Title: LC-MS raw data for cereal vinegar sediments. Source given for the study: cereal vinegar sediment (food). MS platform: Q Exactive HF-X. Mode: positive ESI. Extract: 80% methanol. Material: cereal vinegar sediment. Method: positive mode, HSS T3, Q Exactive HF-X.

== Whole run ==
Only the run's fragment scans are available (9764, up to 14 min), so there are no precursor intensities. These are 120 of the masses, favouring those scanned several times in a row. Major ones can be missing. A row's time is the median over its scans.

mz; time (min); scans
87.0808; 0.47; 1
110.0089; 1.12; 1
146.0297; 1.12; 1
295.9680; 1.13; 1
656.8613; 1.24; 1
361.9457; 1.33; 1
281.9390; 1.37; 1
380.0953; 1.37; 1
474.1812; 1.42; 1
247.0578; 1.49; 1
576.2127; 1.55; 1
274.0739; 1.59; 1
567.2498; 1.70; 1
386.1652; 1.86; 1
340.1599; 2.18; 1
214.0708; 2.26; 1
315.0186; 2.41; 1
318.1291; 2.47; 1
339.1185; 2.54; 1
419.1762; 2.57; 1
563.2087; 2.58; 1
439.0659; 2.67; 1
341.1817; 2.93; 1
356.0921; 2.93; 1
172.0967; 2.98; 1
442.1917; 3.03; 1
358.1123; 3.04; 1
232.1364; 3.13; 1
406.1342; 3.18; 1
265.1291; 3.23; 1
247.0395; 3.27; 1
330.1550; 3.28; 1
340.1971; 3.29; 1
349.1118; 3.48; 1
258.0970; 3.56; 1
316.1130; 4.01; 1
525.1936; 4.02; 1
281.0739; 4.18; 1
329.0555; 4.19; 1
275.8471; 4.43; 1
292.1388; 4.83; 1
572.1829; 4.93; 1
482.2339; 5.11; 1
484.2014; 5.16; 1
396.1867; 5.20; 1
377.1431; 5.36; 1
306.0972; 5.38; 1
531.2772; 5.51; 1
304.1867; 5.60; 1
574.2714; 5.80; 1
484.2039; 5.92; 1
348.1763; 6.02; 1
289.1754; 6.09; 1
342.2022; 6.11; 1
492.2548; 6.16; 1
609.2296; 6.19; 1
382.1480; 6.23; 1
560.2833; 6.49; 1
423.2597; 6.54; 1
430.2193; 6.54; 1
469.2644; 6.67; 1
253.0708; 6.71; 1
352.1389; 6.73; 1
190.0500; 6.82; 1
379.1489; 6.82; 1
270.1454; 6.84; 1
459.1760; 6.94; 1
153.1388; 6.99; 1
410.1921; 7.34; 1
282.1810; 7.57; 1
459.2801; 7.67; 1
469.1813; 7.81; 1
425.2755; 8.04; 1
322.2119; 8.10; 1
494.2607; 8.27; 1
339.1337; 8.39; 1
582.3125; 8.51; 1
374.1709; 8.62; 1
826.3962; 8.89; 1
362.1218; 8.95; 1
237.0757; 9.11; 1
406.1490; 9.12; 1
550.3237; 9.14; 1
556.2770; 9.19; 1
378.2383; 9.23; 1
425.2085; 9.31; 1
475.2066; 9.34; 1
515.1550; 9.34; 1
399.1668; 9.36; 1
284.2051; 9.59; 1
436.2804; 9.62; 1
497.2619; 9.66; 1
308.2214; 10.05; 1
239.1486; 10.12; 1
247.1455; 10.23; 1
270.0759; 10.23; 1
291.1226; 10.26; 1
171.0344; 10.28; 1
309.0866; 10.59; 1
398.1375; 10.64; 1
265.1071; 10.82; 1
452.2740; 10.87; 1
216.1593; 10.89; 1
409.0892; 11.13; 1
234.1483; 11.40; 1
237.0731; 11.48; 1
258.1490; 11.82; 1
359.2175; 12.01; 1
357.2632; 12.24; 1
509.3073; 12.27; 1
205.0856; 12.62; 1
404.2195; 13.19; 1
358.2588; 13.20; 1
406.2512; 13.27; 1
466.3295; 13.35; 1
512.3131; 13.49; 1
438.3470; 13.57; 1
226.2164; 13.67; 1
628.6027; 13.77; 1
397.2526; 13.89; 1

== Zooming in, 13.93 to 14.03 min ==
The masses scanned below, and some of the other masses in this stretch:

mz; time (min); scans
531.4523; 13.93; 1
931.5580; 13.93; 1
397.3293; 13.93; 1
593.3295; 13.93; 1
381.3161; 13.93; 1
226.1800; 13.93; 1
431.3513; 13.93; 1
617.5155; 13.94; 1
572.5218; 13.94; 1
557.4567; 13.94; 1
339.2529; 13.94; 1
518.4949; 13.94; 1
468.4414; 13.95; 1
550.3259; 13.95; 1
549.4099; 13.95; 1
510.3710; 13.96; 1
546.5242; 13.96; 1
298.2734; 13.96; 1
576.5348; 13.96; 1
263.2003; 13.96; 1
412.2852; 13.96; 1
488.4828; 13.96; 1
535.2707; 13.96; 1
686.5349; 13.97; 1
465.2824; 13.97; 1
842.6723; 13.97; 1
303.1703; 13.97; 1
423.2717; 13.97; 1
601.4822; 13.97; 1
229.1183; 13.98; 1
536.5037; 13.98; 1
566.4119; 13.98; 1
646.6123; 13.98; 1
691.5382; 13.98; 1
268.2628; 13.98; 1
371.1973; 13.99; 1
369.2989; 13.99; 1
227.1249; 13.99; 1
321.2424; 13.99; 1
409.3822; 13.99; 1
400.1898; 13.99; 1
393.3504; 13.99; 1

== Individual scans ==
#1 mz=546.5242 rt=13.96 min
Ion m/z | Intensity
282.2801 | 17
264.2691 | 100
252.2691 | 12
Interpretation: Fragments are those of a ceramide. Mass fits Cer 18:1;O2/18:1, C36H69NO3, as [M+H-H2O]+.
Peaks:
m/z 252.2691 C17H34N+
m/z 264.2691 C18H34N+
m/z 282.2801 C18H36NO+

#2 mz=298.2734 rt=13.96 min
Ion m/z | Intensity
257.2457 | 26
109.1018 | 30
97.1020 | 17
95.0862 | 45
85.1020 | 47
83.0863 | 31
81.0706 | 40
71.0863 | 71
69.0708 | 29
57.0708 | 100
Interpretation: Composition C18H36NO2+; not identified further. (p = 1.00).
Peaks:
m/z 57.0708 C4H9+
m/z 69.0708 C5H9+
m/z 71.0863 C5H11+
m/z 81.0706 C6H9+
m/z 83.0863 C6H11+
m/z 85.1020 C6H13+
m/z 95.0862 C7H11+
m/z 97.1020 C7H13+
m/z 109.1018 C8H13+

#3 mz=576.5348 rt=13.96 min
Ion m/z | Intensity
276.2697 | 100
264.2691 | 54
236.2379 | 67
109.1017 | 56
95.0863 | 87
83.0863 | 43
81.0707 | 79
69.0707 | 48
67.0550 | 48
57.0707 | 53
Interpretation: Lipid: Cer 37:3;O2 (C37H69NO3, [M+H]+).
Peaks:
m/z 57.0707 C4H9+
m/z 67.0550 C5H7+
m/z 69.0707 C5H9+
m/z 81.0707 C6H9+
m/z 83.0863 C6H11+
m/z 95.0863 C7H11+
m/z 109.1017 C8H13+
m/z 236.2379 C16H30N+
m/z 264.2691 C18H34N+
m/z 276.2697 C19H34N+

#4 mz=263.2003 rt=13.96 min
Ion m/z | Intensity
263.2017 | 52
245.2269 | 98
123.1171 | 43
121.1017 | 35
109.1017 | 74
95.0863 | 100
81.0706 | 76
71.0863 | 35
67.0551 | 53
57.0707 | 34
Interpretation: Composition C17H27O2+; not identified further. (p = 1.00). Likely class: Fatty Acyls.
Peaks:
m/z 57.0707 C4H9+
m/z 67.0551 C5H7+
m/z 71.0863 C5H11+
m/z 81.0706 C6H9+
m/z 95.0863 C7H11+
m/z 109.1017 C8H13+
m/z 121.1017 C9H13+
m/z 123.1171 C9H15+
m/z 263.2017 precursor

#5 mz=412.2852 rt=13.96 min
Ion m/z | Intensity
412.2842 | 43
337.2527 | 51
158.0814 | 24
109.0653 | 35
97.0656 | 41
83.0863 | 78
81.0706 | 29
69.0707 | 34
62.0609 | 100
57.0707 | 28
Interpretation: Fragments with one fitting formula: 109.0653 C7H9O+, 97.0656 C6H9O+, 83.0863 C6H11+, 81.0706 C6H9+, 69.0707 C5H9+, 62.0609 C2H8NO+, 57.0707 C4H9+. Formula: undetermined. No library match.

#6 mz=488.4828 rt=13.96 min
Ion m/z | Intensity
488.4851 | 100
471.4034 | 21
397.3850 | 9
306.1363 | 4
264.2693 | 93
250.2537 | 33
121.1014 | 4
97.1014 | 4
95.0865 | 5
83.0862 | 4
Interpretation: Formula candidates: C33H62NO+ 0.79. Under C33H62NO+: fragments: 264.2693 C18H34N+, 250.2537 C17H32N+, 121.1014 C9H13+, 97.1014 C7H13+, 95.0865 C7H11+, 83.0862 C6H11+. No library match.

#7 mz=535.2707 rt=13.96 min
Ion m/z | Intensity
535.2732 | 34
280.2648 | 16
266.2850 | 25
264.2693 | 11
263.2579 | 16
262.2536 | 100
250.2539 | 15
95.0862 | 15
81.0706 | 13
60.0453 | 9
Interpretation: Fragments with one fitting formula: 95.0862 C7H11+, 81.0706 C6H9+. Formula: undetermined. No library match.

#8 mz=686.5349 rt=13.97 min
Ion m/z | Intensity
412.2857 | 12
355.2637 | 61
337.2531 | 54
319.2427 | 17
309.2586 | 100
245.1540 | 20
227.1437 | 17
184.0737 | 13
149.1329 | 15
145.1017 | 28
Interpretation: Likely formula C42H71NO6 ([M+H]+, ion C42H72NO6+). (p = 0.94).
Possible structures for C42H71NO6 [M+H]+ (probability):
CCCCCCCCCCCCCCCC(=O)OC1CCC2(C)C(CCC3C2CC(=O)C2(C)C(C(C)CCC(=O)NCC(=O)O)CCC32)C1 (in silico): 0.18
something else: 0.82
Peaks:
m/z 145.1017 C11H13+
m/z 149.1329 C11H17+
m/z 227.1437 C16H19O+
m/z 245.1540 C16H21O2+
m/z 309.2586 C23H33+
m/z 319.2427 C24H31+
m/z 337.2531 C24H33O+
m/z 355.2637 C24H35O2+
m/z 412.2857 C26H38NO3+

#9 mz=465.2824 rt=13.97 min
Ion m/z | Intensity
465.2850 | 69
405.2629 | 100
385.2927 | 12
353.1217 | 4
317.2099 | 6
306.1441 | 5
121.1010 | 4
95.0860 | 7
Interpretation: Losses from the precursor: C2H4O2 to 405.2629. Fragments with one fitting formula: 95.0860 C7H11+. Formula: undetermined. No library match.

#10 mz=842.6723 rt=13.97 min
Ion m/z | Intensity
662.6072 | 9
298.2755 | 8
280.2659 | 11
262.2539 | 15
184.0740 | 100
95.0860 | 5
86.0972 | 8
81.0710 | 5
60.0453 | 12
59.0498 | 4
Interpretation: Fragments with one fitting formula: 95.0860 C7H11+, 86.0972 C5H12N+. Formula: undetermined. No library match.

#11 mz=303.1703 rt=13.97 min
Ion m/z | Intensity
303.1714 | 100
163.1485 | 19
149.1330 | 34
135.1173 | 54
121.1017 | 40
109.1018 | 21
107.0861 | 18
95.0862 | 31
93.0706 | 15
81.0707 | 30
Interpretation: Ion formula probably C17H23N2O3+. This spectrum alone may not be enough to confirm it. (p = 0.70).
Possible structures for C17H22N2O3 [M+H]+ (probability):
CCC1=C(C)C(=O)NC1=Cc1[nH]c(C)c(CCC(=O)O)c1C: 0.18
CCC1=C(CC)C(=Cc2[nH]cc(CCC(=O)O)c2C)NC1=O: 0.03
CCC1=C(C)C(=O)NC1=Cc1cc(C)c(CCCC(=O)O)[nH]1: 0.03
something else: 0.76
Peaks:
m/z 81.0707 C6H9+
m/z 93.0706 C7H9+
m/z 95.0862 C7H11+
m/z 107.0861 C8H11+
m/z 109.1018 C8H13+
m/z 121.1017 C9H13+
m/z 135.1173 C10H15+
m/z 149.1330 C11H17+
m/z 163.1485 C12H19+
m/z 303.1714 precursor

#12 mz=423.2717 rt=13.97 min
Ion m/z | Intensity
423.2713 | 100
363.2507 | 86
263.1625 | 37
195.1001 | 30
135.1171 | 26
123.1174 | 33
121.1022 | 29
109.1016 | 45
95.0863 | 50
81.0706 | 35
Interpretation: Likely formula C22H40O6 ([M+Na]+, ion C22H40NaO6+). (p = 0.72).
Peaks:
m/z 81.0706 C6H9+
m/z 95.0863 C7H11+
m/z 109.1016 C8H13+
m/z 121.1022 C9H13+
m/z 123.1174 C9H15+
m/z 135.1171 C10H15+
m/z 195.1001 C9H16NaO3+
m/z 263.1625 C14H24NaO3+
m/z 423.2713 precursor

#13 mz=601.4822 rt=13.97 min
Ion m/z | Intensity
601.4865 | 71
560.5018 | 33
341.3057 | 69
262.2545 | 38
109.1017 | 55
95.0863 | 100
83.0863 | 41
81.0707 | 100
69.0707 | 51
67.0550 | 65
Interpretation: Ion formula probably C36H66NaO5+.
Peaks:
m/z 67.0550 C5H7+
m/z 69.0707 C5H9+
m/z 81.0707 C6H9+
m/z 83.0863 C6H11+
m/z 95.0863 C7H11+
m/z 109.1017 C8H13+
m/z 341.3057 C21H41O3+
m/z 601.4865 precursor

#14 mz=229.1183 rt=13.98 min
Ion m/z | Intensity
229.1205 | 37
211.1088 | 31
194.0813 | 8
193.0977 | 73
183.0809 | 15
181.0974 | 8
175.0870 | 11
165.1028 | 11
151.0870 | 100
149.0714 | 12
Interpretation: Likely formula C10H16N2O4 ([M+H]+, ion C10H17N2O4+). (p = 0.98). Likely class: Diazines.
Peaks:
m/z 149.0714 C8H9N2O+
m/z 151.0870 C8H11N2O+ (loss of C2H6O3)
m/z 165.1028 C9H13N2O+ (loss of CH2O2 + H2O)
m/z 175.0870 C10H11N2O+ (loss of 3 H2O)
m/z 181.0974 C9H13N2O2+ (loss of CH4O2)
m/z 193.0977 C10H13N2O2+ (loss of 2 H2O)
m/z 194.0813 C10H12NO3+ (loss of H2O + NH3)
m/z 211.1088 C10H15N2O3+ (loss of H2O)
m/z 229.1205 precursor

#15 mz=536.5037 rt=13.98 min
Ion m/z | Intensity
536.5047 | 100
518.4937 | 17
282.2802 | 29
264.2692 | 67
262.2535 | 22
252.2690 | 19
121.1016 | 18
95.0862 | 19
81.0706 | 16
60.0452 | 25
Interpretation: Cer 34:2;O2, C34H65NO3, [M+H]+; ceramide by its class-specific fragments. Sum composition; the individual chains are not resolved.
Peaks:
m/z 60.0452 C2H6NO+
m/z 81.0706 C6H9+
m/z 95.0862 C7H11+
m/z 121.1016 C9H13+
m/z 252.2690 C17H34N+
m/z 262.2535 C18H32N+
m/z 264.2692 C18H34N+
m/z 282.2802 C18H36NO+
m/z 518.4937 C34H64NO2+ (loss of H2O)
m/z 536.5047 precursor

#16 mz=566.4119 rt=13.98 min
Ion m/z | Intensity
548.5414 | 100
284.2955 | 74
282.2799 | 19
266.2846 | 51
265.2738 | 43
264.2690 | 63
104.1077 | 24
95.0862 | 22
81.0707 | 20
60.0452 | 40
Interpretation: Fragments with one fitting formula: 104.1077 C5H14NO+, 95.0862 C7H11+, 81.0707 C6H9+, 60.0452 C2H6NO+. Formula: undetermined. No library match.

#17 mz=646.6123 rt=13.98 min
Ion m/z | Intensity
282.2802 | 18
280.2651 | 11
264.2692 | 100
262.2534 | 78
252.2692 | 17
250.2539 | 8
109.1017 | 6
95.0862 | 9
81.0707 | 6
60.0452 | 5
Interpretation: Fragments are those of a ceramide. Mass fits Cer 42:3;O2, C42H79NO3, as [M+H]+. Only the total of carbons and double bonds is known.
Peaks:
m/z 60.0452 C2H6NO+
m/z 81.0707 C6H9+
m/z 95.0862 C7H11+
m/z 109.1017 C8H13+
m/z 250.2539 C17H32N+
m/z 252.2692 C17H34N+
m/z 262.2534 C18H32N+
m/z 264.2692 C18H34N+
m/z 280.2651 C18H34NO+
m/z 282.2802 C18H36NO+

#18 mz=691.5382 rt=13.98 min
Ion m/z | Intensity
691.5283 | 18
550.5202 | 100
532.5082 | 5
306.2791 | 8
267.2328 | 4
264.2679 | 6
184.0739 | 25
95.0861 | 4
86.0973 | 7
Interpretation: Ion formula probably C37H76N2O7P+. (p = 0.73).
Peaks:
m/z 86.0973 C5H12N+
m/z 95.0861 C7H11+
m/z 184.0739 C5H15NO4P+
m/z 267.2328 C17H31O2+
m/z 550.5202 C35H68NO3+

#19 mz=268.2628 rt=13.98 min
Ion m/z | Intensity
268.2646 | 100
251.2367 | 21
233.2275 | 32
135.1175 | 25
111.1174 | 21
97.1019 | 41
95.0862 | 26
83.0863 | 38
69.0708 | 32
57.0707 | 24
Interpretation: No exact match. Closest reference: FA 18:1 amide ([M+H]+ 282.2791), shifted by -14.0157 (-CH2). Formula C17H33NO, [M+H]+. Likely change: one CH2 fewer (demethylated form or lower homolog).
Peaks:
m/z 57.0707 C4H9+
m/z 69.0708 C5H9+
m/z 83.0863 C6H11+
m/z 95.0862 C7H11+
m/z 97.1019 C7H13+
m/z 111.1174 C8H15+
m/z 135.1175 C10H15+
m/z 233.2275 C17H29+ (loss of H2O + NH3)
m/z 268.2646 precursor

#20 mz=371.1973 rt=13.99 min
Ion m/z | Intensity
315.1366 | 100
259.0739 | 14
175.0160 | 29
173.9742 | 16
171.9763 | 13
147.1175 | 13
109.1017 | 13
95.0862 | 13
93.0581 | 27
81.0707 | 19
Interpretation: Ion formula probably C21H27N2O4+.

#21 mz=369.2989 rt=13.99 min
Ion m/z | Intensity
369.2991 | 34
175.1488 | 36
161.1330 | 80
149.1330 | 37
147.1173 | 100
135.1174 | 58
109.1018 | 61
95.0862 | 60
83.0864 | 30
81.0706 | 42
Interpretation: Composition C22H41O4+; not identified further. (p = 0.95).
Peaks:
m/z 81.0706 C6H9+
m/z 83.0864 C6H11+
m/z 95.0862 C7H11+
m/z 109.1018 C8H13+
m/z 135.1174 C10H15+
m/z 147.1173 C11H15+
m/z 149.1330 C11H17+
m/z 161.1330 C12H17+
m/z 175.1488 C13H19+
m/z 369.2991 precursor

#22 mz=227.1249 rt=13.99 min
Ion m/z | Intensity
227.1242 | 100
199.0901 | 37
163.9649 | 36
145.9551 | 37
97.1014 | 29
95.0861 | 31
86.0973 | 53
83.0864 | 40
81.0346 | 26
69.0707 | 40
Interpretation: Fragments with one fitting formula: 97.1014 C7H13+, 83.0864 C6H11+, 69.0707 C5H9+. Formula: undetermined. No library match.

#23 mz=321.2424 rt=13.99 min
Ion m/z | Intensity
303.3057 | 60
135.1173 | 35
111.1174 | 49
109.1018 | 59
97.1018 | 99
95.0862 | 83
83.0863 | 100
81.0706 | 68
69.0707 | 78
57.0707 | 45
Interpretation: Composition C20H33O3+; not identified further. (p = 0.96).
Peaks:
m/z 57.0707 C4H9+
m/z 69.0707 C5H9+
m/z 81.0706 C6H9+
m/z 83.0863 C6H11+
m/z 95.0862 C7H11+
m/z 97.1018 C7H13+
m/z 109.1018 C8H13+
m/z 111.1174 C8H15+
m/z 135.1173 C10H15+

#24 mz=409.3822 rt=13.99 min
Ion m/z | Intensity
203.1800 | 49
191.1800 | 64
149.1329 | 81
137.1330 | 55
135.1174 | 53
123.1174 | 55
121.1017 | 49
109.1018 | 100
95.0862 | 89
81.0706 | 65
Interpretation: Composition C30H49+; not identified further. (p = 1.00).
Peaks:
m/z 81.0706 C6H9+
m/z 95.0862 C7H11+
m/z 109.1018 C8H13+
m/z 121.1017 C9H13+
m/z 123.1174 C9H15+
m/z 135.1174 C10H15+
m/z 137.1330 C10H17+
m/z 149.1329 C11H17+
m/z 191.1800 C14H23+
m/z 203.1800 C15H23+

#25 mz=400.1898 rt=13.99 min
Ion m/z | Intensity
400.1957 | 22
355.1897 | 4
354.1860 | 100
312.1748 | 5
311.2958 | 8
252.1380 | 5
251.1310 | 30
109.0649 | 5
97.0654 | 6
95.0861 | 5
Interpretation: Losses from the precursor: CH2O2 to 354.1860. Formula candidates: C18H30N3O5S+ 0.78. Top candidate: [M+H]+ of C18H29N3O5S. Under C18H30N3O5S+: assigned product ions: 354.1860 C17H28N3O3S+, 312.1748 C15H26N3O2S+, 252.1380 C9H22N3O3S+, 109.0649 C7H9O+, 97.0654 C6H9O+, 95.0861 C7H11+. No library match.

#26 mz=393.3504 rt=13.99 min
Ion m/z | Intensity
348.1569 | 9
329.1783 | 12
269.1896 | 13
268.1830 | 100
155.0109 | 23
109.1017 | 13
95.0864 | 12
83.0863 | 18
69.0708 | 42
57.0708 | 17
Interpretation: Fragments with one fitting formula: 109.1017 C8H13+, 95.0864 C7H11+, 83.0863 C6H11+, 69.0708 C5H9+. Formula: undetermined. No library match.

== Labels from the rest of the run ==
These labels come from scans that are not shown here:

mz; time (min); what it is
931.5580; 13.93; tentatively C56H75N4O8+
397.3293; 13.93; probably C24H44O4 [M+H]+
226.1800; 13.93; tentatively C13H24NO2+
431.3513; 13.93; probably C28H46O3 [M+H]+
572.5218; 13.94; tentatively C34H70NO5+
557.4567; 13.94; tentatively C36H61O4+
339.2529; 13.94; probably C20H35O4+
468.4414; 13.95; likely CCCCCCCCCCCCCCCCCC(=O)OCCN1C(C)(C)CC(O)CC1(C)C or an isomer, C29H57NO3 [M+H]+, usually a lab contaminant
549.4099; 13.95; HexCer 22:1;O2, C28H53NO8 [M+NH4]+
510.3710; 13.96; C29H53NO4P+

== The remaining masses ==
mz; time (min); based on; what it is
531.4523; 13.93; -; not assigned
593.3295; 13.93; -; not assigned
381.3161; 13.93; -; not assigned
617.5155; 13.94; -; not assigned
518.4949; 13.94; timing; probably [M+H-H2O]+ of the molecule that gives 536.5037 (Cer 34:2;O2)
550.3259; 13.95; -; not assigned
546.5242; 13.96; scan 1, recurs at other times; Cer 18:1;O2/18:1, C36H69NO3 [M+H-H2O]+ (perhaps background, or a peak's tail)
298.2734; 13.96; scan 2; C18H36NO2+
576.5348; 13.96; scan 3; Cer 37:3;O2, C37H69NO3 [M+H]+
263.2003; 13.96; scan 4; C17H27O2+
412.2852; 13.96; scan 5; not assigned
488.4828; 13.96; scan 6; not assigned
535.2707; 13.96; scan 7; not assigned
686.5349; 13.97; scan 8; probably C42H71NO6 [M+H]+
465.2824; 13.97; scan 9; not assigned
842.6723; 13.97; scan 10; not assigned
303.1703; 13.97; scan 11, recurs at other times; tentatively C17H23N2O3+ (perhaps background, or a peak's tail)
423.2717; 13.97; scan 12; probably C22H40O6 [M+Na]+
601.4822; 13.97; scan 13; tentatively C36H66NaO5+
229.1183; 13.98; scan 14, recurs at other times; probably C10H16N2O4 [M+H]+ (perhaps background, or a peak's tail)
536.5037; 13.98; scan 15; Cer 34:2;O2, C34H65NO3 [M+H]+
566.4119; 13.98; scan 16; not assigned
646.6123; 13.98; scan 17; Cer 42:3;O2, C42H79NO3 [M+H]+
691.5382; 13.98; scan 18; tentatively C37H76N2O7P+
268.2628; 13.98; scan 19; probably C17H33NO [M+H]+
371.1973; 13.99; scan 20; tentatively C21H27N2O4+
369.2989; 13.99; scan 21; C22H41O4+
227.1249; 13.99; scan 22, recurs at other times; not assigned (perhaps background, or a peak's tail)
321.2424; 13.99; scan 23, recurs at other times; C20H33O3+ (perhaps background, or a peak's tail)
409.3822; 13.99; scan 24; C30H49+
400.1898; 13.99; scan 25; not assigned
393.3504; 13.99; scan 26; not assigned

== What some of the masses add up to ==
- At 13.98 min, 2 masses probably come from one molecule, Cer 34:2;O2 (C34H65NO3): 536.5037 [M+H]+ and 518.4949 [M+H-H2O]+.